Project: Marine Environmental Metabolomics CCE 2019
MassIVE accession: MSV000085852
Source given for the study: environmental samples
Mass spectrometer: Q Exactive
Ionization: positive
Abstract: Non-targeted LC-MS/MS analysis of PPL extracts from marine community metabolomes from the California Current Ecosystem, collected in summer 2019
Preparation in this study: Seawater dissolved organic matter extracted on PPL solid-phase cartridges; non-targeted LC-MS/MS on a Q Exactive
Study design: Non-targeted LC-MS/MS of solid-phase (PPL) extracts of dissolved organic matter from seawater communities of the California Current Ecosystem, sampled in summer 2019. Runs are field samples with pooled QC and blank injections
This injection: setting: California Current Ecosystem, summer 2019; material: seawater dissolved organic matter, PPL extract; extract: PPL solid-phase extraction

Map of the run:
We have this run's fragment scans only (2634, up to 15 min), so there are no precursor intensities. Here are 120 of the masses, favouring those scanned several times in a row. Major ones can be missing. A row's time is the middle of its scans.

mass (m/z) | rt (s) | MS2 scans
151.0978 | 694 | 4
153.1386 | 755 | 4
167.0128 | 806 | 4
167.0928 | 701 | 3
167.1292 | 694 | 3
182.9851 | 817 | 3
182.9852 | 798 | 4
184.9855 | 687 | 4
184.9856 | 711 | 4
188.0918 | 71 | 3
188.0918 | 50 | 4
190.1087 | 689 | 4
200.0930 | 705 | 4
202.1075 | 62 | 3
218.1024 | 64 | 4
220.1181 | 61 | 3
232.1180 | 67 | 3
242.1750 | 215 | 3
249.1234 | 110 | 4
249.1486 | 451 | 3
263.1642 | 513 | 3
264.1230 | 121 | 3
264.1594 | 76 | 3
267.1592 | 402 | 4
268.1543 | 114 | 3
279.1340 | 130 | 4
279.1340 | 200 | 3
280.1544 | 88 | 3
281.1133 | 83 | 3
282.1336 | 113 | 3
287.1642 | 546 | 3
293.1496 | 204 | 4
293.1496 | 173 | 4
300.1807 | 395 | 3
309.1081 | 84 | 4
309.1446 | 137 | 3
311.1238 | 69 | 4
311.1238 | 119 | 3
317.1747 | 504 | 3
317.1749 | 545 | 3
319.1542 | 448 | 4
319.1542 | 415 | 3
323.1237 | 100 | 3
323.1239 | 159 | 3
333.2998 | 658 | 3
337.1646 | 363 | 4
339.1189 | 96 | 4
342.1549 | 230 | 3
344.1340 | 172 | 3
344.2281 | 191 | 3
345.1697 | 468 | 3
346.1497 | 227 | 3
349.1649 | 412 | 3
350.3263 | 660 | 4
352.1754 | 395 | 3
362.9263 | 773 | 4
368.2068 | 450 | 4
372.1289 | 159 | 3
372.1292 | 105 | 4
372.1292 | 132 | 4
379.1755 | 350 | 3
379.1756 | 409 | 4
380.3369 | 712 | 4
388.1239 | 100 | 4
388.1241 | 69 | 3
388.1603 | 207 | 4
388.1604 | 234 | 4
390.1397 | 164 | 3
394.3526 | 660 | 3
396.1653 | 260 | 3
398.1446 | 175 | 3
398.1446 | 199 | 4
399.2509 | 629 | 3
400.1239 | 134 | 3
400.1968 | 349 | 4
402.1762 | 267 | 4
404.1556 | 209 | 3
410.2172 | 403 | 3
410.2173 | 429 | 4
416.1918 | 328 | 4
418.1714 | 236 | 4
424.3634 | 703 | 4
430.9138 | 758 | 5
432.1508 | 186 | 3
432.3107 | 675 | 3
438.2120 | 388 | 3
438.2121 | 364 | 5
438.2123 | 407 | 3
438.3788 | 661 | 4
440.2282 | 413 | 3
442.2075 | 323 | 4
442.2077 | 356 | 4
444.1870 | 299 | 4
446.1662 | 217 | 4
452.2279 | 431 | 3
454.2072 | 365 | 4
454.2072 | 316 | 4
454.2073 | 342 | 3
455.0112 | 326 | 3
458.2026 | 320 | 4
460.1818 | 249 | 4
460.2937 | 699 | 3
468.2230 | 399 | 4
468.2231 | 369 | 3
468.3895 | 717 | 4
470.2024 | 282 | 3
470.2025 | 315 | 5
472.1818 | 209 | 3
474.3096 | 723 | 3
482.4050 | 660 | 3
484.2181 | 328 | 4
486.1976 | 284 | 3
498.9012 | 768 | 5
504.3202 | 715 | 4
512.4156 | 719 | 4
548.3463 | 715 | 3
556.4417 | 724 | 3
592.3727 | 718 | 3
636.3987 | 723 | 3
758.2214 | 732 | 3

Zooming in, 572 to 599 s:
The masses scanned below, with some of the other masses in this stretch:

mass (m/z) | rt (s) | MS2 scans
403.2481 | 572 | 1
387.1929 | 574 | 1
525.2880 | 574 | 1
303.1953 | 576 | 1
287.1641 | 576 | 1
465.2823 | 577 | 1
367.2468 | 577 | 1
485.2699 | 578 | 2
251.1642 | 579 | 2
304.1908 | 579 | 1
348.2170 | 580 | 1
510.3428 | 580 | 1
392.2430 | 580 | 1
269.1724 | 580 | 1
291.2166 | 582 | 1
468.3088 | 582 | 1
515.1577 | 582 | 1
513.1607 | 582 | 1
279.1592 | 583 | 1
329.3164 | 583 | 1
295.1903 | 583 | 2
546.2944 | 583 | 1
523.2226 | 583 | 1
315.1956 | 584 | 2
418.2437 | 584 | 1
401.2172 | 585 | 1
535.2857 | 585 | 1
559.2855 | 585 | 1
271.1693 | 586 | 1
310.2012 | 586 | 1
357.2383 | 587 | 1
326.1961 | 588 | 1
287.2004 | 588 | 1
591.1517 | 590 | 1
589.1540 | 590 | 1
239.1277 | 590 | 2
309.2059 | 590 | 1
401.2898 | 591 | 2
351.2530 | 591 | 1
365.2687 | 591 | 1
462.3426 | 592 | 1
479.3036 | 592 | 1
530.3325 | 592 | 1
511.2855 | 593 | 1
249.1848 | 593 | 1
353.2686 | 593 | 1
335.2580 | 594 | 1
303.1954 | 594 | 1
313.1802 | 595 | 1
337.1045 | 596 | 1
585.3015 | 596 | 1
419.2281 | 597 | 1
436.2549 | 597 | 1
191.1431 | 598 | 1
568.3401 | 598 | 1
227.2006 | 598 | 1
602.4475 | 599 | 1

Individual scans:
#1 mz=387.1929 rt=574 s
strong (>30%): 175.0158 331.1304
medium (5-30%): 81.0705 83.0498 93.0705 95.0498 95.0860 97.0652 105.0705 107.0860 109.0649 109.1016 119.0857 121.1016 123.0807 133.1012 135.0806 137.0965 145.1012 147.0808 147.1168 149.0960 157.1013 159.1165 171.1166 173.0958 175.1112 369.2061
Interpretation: Best ion formula, uncertain: C21H32KO4+.
Peak formulas, by exact mass:
81.0705 C6H9+
83.0498 C5H7O+
93.0705 C7H9+
95.0498 C6H7O+
95.0860 C7H11+
97.0652 C6H9O+
105.0705 C8H9+
107.0860 C8H11+
109.0649 C7H9O+
109.1016 C8H13+
119.0857 C9H11+
121.1016 C9H13+
123.0807 C8H11O+
135.0806 C9H11O+
137.0965 C9H13O+
147.0808 C10H11O+
147.1168 C11H15+
149.0960 C10H13O+
157.1013 C12H13+
159.1165 C12H15+
171.1166 C13H15+
173.0958 C12H13O+
175.0158 C8H8KO2+

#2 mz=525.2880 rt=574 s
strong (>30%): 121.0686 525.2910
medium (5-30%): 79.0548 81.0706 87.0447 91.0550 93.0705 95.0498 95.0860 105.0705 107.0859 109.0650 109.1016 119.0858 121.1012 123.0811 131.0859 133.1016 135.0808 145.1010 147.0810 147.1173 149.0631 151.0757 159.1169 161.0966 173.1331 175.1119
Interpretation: Best ion formula, uncertain: C28H45O7S+.
Peak formulas, by exact mass:
79.0548 C6H7+
81.0706 C6H9+
87.0447 C4H7O2+
91.0550 C7H7+
93.0705 C7H9+
95.0498 C6H7O+
95.0860 C7H11+
105.0705 C8H9+
107.0859 C8H11+
109.0650 C7H9O+
109.1016 C8H13+
119.0858 C9H11+
121.0686 C5H13OS+
121.1012 C9H13+
123.0811 C8H11O+
131.0859 C10H11+
135.0808 C9H11O+
147.0810 C10H11O+
147.1173 C11H15+
149.0631 C6H13O2S+
151.0757 C9H11O2+
159.1169 C12H15+
161.0966 C11H13O+
173.1331 C13H17+
175.1119 C12H15O+
525.2910 C28H45O7S+ (precursor)

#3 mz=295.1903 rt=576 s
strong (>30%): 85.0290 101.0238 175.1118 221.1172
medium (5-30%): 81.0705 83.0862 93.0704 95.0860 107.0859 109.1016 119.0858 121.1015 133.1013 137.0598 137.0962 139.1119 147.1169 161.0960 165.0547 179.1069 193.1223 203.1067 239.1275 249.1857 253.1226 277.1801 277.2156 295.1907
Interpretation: Ion C17H27O4+, likely [M+H]+ of C17H26O4; structure open.
Peak formulas, by exact mass:
81.0705 C6H9+
83.0862 C6H11+
85.0290 C4H5O2+
93.0704 C7H9+
95.0860 C7H11+
101.0238 C4H5O3+
107.0859 C8H11+
109.1016 C8H13+
119.0858 C9H11+
121.1015 C9H13+
137.0598 C8H9O2+
137.0962 C9H13O+
139.1119 C9H15O+
147.1169 C11H15+
161.0960 C11H13O+
165.0547 C9H9O3+
175.1118 C12H15O+
179.1069 C11H15O2+
193.1223 C12H17O2+
221.1172 C13H17O3+ (C4H10O lost)
249.1857 C16H25O2+ (CH2O2 lost)
277.1801 C17H25O3+ (H2O lost)
295.1907 C17H27O4+ (precursor)

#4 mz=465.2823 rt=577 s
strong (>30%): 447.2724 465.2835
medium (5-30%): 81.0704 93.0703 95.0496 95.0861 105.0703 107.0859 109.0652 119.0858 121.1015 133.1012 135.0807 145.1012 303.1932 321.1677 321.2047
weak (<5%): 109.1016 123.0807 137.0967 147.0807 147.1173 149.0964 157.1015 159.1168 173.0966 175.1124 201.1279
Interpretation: Best ion formula, uncertain: C24H42NaO7+.
Peak formulas, by exact mass:
81.0704 C6H9+
93.0703 C7H9+
95.0496 C6H7O+
95.0861 C7H11+
105.0703 C8H9+
107.0859 C8H11+
109.0652 C7H9O+
109.1016 C8H13+
119.0858 C9H11+
121.1015 C9H13+
123.0807 C8H11O+
135.0807 C9H11O+
137.0967 C9H13O+
147.0807 C10H11O+
147.1173 C11H15+
149.0964 C10H13O+
157.1015 C12H13+
159.1168 C12H15+
173.0966 C12H13O+
175.1124 C12H15O+
201.1279 C14H17O+
303.1932 C17H28NaO3+
321.1677 C16H26NaO5+
321.2047 C17H30NaO4+
447.2724 C24H40NaO6+ (H2O lost)
465.2835 C24H42NaO7+ (precursor)

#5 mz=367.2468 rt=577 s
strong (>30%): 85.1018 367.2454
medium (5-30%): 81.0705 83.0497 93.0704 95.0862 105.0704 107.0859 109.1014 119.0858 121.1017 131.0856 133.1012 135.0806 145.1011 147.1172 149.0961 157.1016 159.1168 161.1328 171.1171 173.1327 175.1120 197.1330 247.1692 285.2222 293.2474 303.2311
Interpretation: Precursor loses CH2O2 + H2O to 303.2311, C2H2O3 to 293.2474. Low-mass fragments fit 173.1327 C13H17+, 171.1171 C13H15+, 161.1328 C12H17+, 157.1016 C12H13+, 147.1172 C11H15+, 135.0806 C9H11O+, 131.0856 C10H11+, 121.1017 C9H13+, 119.0858 C9H11+, 109.1014 C8H13+, 107.0859 C8H11+, 105.0704 C8H9+, 95.0862 C7H11+, 93.0704 C7H9+, 85.1018 C6H13+, 83.0497 C5H7O+, 81.0705 C6H9+.

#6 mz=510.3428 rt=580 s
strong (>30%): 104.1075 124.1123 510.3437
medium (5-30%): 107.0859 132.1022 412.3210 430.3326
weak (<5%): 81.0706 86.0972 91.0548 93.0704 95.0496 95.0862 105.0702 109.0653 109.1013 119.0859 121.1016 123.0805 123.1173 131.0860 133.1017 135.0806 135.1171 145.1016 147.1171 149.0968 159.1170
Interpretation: Likely LDGCC 18:4, CCC=CCC=CCC=CCC=CCCCCC(=O)OCC(O)COC(OCC[N+](C)(C)C)C(=O)[O-] or a close isomer (C28H47NO7, [M+H]+).
Peak formulas, by exact mass:
86.0972 C5H12N+
95.0862 C7H11+
104.1075 C5H14NO+
107.0859 C8H11+
109.1013 C8H13+
119.0859 C9H11+
124.1123 C8H14N+
132.1022 C6H14NO2+
412.3210 C27H42NO2+
430.3326 C27H44NO3+ (CH4O4 lost)
510.3437 C28H48NO7+ (precursor)

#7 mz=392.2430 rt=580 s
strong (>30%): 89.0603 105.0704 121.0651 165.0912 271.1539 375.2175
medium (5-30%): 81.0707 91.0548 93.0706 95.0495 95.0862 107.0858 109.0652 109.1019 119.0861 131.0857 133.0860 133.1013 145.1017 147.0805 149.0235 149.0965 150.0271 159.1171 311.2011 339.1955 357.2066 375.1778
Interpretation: Ion C22H34NO5+, likely [M+NH4]+ of C22H30O5; structure open.
Peak formulas, by exact mass:
81.0707 C6H9+
91.0548 C7H7+
93.0706 C7H9+
95.0495 C6H7O+
95.0862 C7H11+
105.0704 C8H9+
107.0858 C8H11+
109.0652 C7H9O+
109.1019 C8H13+
119.0861 C9H11+
121.0651 C8H9O+
131.0857 C10H11+
147.0805 C10H11O+
149.0235 C8H5O3+
149.0965 C10H13O+
159.1171 C12H15+
165.0912 C10H13O2+
311.2011 C21H27O2+
339.1955 C22H27O3+ (2 H2O + NH3 lost)
357.2066 C22H29O4+ (H2O + NH3 lost)
375.2175 C22H31O5+ (NH3 lost)

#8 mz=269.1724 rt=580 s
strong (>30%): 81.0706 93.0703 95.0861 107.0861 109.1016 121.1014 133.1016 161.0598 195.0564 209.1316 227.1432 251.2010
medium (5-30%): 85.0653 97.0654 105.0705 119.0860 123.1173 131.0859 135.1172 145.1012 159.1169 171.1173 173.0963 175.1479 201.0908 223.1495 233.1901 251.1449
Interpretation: Low-mass fragments fit 85.0653 C5H9O+.

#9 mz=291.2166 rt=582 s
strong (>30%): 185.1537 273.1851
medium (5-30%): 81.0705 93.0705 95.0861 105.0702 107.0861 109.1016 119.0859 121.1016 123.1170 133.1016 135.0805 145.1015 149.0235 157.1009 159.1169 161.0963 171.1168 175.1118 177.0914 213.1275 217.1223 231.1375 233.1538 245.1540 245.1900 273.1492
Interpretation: Ion C15H31O5+, likely [M+H]+ of C15H30O5; structure open.
Peak formulas, by exact mass:
81.0705 C6H9+
93.0705 C7H9+
95.0861 C7H11+
105.0702 C8H9+
107.0861 C8H11+
109.1016 C8H13+
119.0859 C9H11+
121.1016 C9H13+
123.1170 C9H15+
135.0805 C9H11O+
157.1009 C12H13+
159.1169 C12H15+
175.1118 C12H15O+
185.1537 C11H21O2+
Structure candidates for C15H30O5 [M+H]+, most likely first:
2-[2-(2-hydroxyethoxy)ethoxy]ethyl nonanoate, CCCCCCCCC(=O)OCCOCCOCCO: 16%
other: 84%

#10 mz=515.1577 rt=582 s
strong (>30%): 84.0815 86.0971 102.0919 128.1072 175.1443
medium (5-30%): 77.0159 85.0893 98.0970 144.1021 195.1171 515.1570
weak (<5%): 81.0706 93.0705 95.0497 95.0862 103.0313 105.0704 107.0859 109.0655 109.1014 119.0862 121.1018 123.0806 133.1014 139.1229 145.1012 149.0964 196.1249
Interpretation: Low-mass fragments fit 144.1021 C7H14NO2+, 128.1072 C7H14NO+, 102.0919 C5H12NO+, 98.0970 C6H12N+, 86.0971 C5H12N+, 84.0815 C5H10N+. Often a marker: 86.0971 (leucine or isoleucine immonium), 84.0815 (lysine or pipecolate immonium); isomers are possible.

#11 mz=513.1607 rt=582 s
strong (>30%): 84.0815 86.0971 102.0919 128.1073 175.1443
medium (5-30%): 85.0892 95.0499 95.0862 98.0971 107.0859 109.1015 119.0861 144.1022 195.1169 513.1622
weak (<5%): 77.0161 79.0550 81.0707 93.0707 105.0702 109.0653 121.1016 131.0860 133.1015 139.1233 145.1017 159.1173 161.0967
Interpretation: Low-mass fragments fit 144.1022 C7H14NO2+, 128.1073 C7H14NO+, 119.0861 C9H11+, 109.1015 C8H13+, 107.0859 C8H11+, 102.0919 C5H12NO+, 98.0971 C6H12N+, 95.0862 C7H11+, 95.0499 C6H7O+, 86.0971 C5H12N+, 84.0815 C5H10N+. Often a marker: 86.0971 (leucine or isoleucine immonium), 84.0815 (lysine or pipecolate immonium); isomers are possible.

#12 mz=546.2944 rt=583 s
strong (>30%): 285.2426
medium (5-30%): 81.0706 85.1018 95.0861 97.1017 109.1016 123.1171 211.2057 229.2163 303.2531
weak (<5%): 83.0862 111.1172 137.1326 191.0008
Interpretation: A weak lead: SQMG 14:0, C23H44O11S, [M+NH4]+.
Peak formulas, by exact mass:
81.0706 C6H9+
85.1018 C6H13+
95.0861 C7H11+
97.1017 C7H13+
109.1016 C8H13+
111.1172 C8H15+
123.1171 C9H15+
211.2057 C14H27O+
229.2163 C14H29O2+
285.2426 C17H33O3+
303.2531 C17H35O4+

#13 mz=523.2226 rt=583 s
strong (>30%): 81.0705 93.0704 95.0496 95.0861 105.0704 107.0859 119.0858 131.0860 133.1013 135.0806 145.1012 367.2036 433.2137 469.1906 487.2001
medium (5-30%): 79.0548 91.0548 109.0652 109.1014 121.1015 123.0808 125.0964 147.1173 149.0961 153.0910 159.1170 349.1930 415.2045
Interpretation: Low-mass fragments fit 159.1170 C12H15+, 147.1173 C11H15+, 135.0806 C9H11O+, 131.0860 C10H11+, 125.0964 C8H13O+, 123.0808 C8H11O+, 121.1015 C9H13+, 119.0858 C9H11+, 109.1014 C8H13+, 109.0652 C7H9O+, 107.0859 C8H11+, 105.0704 C8H9+, 95.0861 C7H11+, 95.0496 C6H7O+, 93.0704 C7H9+, 91.0548 C7H7+, 81.0705 C6H9+, 79.0548 C6H7+. Often a marker: 91.0548 (benzyl or tropylium); isomers are possible.

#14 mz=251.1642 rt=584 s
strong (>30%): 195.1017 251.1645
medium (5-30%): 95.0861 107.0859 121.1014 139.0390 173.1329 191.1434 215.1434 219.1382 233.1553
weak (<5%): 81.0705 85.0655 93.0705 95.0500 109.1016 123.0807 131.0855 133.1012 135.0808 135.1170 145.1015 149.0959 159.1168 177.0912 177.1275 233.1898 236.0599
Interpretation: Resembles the [M+H]+ spectrum of alpha-Cyperone (C=C(C)C1C=C2C(C)C(=O)CCC2(C)CC1, m/z 219.1743); the precursor differs by +O2. Ion C15H23O3+, neutral C15H22O3. The link is tentative.
Peak formulas, by exact mass:
81.0705 C6H9+
93.0705 C7H9+
95.0861 C7H11+
107.0859 C8H11+
109.1016 C8H13+
121.1014 C9H13+
123.0807 C8H11O+
131.0855 C10H11+
135.0808 C9H11O+
135.1170 C10H15+
149.0959 C10H13O+
159.1168 C12H15+ (C3H8O3 lost)
173.1329 C13H17+ (C2H6O3 lost)
177.0912 C11H13O2+ (C4H10O lost)
177.1275 C12H17O+ (C3H6O2 lost)
191.1434 C13H19O+ (C2H4O2 lost)
195.1017 C11H15O3+ (C4H8 lost)
233.1553 C15H21O2+ (H2O lost)
251.1645 C15H23O3+ (precursor)

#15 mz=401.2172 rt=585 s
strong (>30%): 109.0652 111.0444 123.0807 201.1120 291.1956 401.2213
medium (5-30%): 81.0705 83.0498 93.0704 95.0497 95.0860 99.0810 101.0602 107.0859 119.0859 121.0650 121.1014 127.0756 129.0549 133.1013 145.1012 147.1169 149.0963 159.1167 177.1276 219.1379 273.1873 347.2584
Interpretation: Possibly a dimer of the ion at 201.1120. Low-mass fragments fit 149.0963 C10H13O+, 147.1169 C11H15+, 129.0549 C6H9O3+, 127.0756 C7H11O2+, 123.0807 C8H11O+, 121.1014 C9H13+, 121.0650 C8H9O+, 119.0859 C9H11+, 111.0444 C6H7O2+, 109.0652 C7H9O+, 107.0859 C8H11+, 101.0602 C5H9O2+, 99.0810 C6H11O+, 95.0860 C7H11+, 95.0497 C6H7O+, 93.0704 C7H9+, 83.0498 C5H7O+, 81.0705 C6H9+.

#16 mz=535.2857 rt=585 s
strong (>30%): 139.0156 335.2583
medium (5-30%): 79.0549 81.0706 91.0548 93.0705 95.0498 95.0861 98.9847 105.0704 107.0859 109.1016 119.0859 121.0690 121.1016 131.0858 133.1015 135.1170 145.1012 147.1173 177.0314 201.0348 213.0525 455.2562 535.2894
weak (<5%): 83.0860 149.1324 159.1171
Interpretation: Low-mass fragments fit 147.1173 C11H15+, 135.1170 C10H15+, 131.0858 C10H11+, 121.1016 C9H13+, 119.0859 C9H11+, 109.1016 C8H13+, 107.0859 C8H11+, 105.0704 C8H9+, 95.0861 C7H11+, 95.0498 C6H7O+, 93.0705 C7H9+, 91.0548 C7H7+, 81.0706 C6H9+, 79.0549 C6H7+. Tentative formulas, best first: C26H48O7PS+ 0.11.

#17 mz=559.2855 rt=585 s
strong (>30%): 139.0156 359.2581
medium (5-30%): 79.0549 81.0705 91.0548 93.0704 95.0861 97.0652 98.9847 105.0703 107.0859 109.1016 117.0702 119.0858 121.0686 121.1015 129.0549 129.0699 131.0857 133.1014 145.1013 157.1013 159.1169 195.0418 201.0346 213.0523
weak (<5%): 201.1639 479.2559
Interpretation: Best ion formula, uncertain: C28H48O7PS+.
Peak formulas, by exact mass:
79.0549 C6H7+
81.0705 C6H9+
91.0548 C7H7+
93.0704 C7H9+
95.0861 C7H11+
97.0652 C6H9O+
98.9847 H4O4P+
105.0703 C8H9+
107.0859 C8H11+
109.1016 C8H13+
117.0702 C9H9+
119.0858 C9H11+
121.0686 C5H13OS+
121.1015 C9H13+
129.0549 C6H9O3+
129.0699 C10H9+
131.0857 C10H11+
139.0156 C3H8O4P+
157.1013 C12H13+
159.1169 C12H15+
195.0418 C6H12O5P+
201.1639 C15H21+
213.0523 C6H14O6P+
359.2581 C23H35O3+
479.2559 C26H40O6P+

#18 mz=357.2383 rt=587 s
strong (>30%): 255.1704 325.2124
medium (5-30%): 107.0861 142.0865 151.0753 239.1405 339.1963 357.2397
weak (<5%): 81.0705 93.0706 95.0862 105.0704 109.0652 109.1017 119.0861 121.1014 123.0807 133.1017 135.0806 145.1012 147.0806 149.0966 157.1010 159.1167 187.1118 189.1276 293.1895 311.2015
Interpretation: Best ion formula, uncertain: C18H33N2O5+. This scan alone may not settle the call.
Peak formulas, by exact mass:
81.0705 C6H9+
95.0862 C7H11+
107.0861 C8H11+
119.0861 C9H11+
142.0865 C7H12NO2+
151.0753 C9H11O2+
239.1405 C12H19N2O3+
255.1704 C13H23N2O3+
325.2124 C17H29N2O4+ (CH4O lost)
357.2397 C18H33N2O5+ (precursor)

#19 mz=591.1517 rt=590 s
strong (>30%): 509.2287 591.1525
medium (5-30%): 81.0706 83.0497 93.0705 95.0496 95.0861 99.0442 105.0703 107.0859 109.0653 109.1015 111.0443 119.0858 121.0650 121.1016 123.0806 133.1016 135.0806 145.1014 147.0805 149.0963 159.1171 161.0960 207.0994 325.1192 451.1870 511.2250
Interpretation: Low-mass fragments fit 159.1171 C12H15+, 149.0963 C10H13O+, 135.0806 C9H11O+, 123.0806 C8H11O+, 121.1016 C9H13+, 121.0650 C8H9O+, 119.0858 C9H11+, 111.0443 C6H7O2+, 109.1015 C8H13+, 109.0653 C7H9O+, 107.0859 C8H11+, 105.0703 C8H9+, 99.0442 C5H7O2+, 95.0861 C7H11+, 95.0496 C6H7O+, 93.0705 C7H9+, 83.0497 C5H7O+, 81.0706 C6H9+.

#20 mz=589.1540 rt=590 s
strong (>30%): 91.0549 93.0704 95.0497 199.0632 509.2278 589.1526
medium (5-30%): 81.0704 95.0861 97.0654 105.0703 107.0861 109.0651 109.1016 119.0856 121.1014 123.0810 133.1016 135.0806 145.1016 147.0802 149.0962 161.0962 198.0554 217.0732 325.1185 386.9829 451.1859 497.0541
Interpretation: Low-mass fragments fit 149.0962 C10H13O+, 135.0806 C9H11O+, 123.0810 C8H11O+, 121.1014 C9H13+, 119.0856 C9H11+, 109.1016 C8H13+, 109.0651 C7H9O+, 107.0861 C8H11+, 105.0703 C8H9+, 97.0654 C6H9O+, 95.0861 C7H11+, 95.0497 C6H7O+, 93.0704 C7H9+, 91.0549 C7H7+, 81.0704 C6H9+. Often a marker: 91.0549 (benzyl or tropylium); isomers are possible.

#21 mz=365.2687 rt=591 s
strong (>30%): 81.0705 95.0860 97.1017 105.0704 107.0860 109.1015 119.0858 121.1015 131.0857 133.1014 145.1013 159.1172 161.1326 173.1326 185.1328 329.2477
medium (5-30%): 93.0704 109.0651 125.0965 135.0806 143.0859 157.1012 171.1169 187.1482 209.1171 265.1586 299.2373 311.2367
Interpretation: Ion formula C22H37O4+; adduct and structure open.
Peak formulas, by exact mass:
81.0705 C6H9+
93.0704 C7H9+
95.0860 C7H11+
97.1017 C7H13+
105.0704 C8H9+
107.0860 C8H11+
109.0651 C7H9O+
109.1015 C8H13+
119.0858 C9H11+
121.1015 C9H13+
125.0965 C8H13O+
131.0857 C10H11+
135.0806 C9H11O+
143.0859 C11H11+
157.1012 C12H13+
159.1172 C12H15+
161.1326 C12H17+
171.1169 C13H15+
173.1326 C13H17+
185.1328 C14H17+
187.1482 C14H19+
209.1171 C12H17O3+
299.2373 C21H31O+
329.2477 C22H33O2+ (2 H2O lost)

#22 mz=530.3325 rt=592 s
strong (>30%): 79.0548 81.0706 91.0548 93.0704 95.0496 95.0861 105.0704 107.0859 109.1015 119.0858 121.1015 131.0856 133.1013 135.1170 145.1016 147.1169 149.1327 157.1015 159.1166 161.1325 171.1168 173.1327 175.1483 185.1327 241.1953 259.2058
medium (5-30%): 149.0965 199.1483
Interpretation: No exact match. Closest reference: a known compound, C=C1C(OC2OC(CO)C(O)C(O)C2O)CC2C(C)(C)C(O)CCC2(C)C1CCC(C)=CCO ([M+NH4]+ 502.3374), shifted by +27.9949 (+CO). Ion C27H48NO9+, neutral C27H44O9. The scaffold is a hypothesis.
Peak formulas, by exact mass:
79.0548 C6H7+
81.0706 C6H9+
91.0548 C7H7+
93.0704 C7H9+
95.0496 C6H7O+
95.0861 C7H11+
105.0704 C8H9+
107.0859 C8H11+
109.1015 C8H13+
119.0858 C9H11+
121.1015 C9H13+
131.0856 C10H11+
135.1170 C10H15+
147.1169 C11H15+
149.0965 C10H13O+
149.1327 C11H17+
157.1015 C12H13+
159.1166 C12H15+
161.1325 C12H17+
171.1168 C13H15+
173.1327 C13H17+
175.1483 C13H19+
185.1327 C14H17+
199.1483 C15H19+
241.1953 C18H25+

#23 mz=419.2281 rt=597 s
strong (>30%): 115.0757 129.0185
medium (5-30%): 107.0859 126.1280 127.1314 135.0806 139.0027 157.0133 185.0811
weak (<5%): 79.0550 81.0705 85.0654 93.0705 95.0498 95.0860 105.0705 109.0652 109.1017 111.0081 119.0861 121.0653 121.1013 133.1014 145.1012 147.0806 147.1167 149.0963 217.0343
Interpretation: Tentatively CCCCOC(=O)COC(=O)CC(O)(CC(=O)OCCCC)C(=O)OCCCC or a related isomer (C20H34O9, [M+H]+).
Peak formulas, by exact mass:
81.0705 C6H9+
93.0705 C7H9+
95.0860 C7H11+
107.0859 C8H11+
115.0757 C6H11O2+
119.0861 C9H11+
129.0185 C5H5O4+
135.0806 C9H11O+
149.0963 C10H13O+
157.0133 C6H5O5+
185.0811 C9H13O4+

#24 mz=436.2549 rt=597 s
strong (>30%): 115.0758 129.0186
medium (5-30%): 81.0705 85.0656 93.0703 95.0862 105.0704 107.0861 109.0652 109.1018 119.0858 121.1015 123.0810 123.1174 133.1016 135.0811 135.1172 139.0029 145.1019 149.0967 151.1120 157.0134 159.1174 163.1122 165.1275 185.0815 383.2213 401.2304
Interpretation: Elutes with scan 23, and together they fit one molecule, C20H34O9, as [M+H]+ there and [M+NH4]+ here. Without that clue: Low-mass fragments fit 163.1122 C11H15O+, 159.1174 C12H15+, 151.1120 C10H15O+, 149.0967 C10H13O+, 135.1172 C10H15+, 135.0811 C9H11O+, 129.0186 C5H5O4+, 123.1174 C9H15+, 123.0810 C8H11O+, 121.1015 C9H13+, 119.0858 C9H11+, 115.0758 C6H11O2+, 109.1018 C8H13+, 109.0652 C7H9O+, 107.0861 C8H11+, 105.0704 C8H9+, 95.0862 C7H11+, 93.0703 C7H9+, 85.0656 C5H9O+, 81.0705 C6H9+.

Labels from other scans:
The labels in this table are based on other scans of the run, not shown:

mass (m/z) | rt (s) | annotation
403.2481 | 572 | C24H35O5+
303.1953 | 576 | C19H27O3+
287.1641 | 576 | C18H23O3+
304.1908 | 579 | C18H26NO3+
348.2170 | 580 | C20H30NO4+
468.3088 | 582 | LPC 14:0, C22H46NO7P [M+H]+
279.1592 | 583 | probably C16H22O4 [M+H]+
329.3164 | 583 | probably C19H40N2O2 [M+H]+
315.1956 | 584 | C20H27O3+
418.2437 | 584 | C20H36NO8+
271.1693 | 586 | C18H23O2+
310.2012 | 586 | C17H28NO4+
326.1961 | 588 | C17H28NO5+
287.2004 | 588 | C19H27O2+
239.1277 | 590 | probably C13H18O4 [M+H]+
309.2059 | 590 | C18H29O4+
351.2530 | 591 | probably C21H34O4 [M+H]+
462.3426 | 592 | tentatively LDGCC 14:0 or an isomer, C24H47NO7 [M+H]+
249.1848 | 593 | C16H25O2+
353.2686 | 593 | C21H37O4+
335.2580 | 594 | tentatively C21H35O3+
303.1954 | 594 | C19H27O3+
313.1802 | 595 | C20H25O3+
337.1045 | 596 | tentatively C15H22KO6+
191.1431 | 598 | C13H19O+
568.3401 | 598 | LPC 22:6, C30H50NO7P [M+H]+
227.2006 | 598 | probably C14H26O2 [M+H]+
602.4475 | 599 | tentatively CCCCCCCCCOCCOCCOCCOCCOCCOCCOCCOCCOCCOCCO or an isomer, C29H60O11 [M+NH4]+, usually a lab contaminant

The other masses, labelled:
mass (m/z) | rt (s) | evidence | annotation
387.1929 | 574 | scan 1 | tentatively C21H32KO4+
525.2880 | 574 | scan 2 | tentatively C28H45O7S+
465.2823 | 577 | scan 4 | tentatively C24H42NaO7+
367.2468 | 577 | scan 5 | unknown
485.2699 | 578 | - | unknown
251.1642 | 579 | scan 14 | probably C15H22O3 [M+H]+
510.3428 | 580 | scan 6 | likely LDGCC 18:4 or an isomer, C28H47NO7 [M+H]+
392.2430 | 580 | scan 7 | probably C22H30O5 [M+NH4]+
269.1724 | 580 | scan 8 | unknown
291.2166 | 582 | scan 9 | probably C15H30O5 [M+H]+
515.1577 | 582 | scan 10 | unknown
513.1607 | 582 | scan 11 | unknown
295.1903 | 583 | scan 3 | probably C17H26O4 [M+H]+
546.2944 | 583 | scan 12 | tentatively SQMG 14:0, C23H44O11S [M+NH4]+
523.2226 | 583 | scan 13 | unknown
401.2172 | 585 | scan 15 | unknown
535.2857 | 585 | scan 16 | unknown
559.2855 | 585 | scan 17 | tentatively C28H48O7PS+
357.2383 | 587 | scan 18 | tentatively C18H33N2O5+
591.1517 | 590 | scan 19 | unknown
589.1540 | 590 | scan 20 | unknown
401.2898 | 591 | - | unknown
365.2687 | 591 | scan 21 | C22H37O4+
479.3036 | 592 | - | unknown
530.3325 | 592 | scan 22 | probably C27H44O9 [M+NH4]+
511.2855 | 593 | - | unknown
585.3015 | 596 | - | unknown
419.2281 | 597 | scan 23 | tentatively CCCCOC(=O)COC(=O)CC(O)(CC(=O)OCCCC)C(=O)OCCCC or an isomer, C20H34O9 [M+H]+, usually a lab contaminant
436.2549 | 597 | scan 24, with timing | probably [M+NH4]+ of the molecule that gives 419.2281 (C20H34O9), usually a lab contaminant

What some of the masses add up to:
- At 597 s, 2 masses probably come from one molecule, tentatively CCCCOC(=O)COC(=O)CC(O)(CC(=O)OCCCC)C(=O)OCCCC or an isomer (C20H34O9), usually a lab contaminant: 419.2281 [M+H]+ and 436.2549 [M+NH4]+.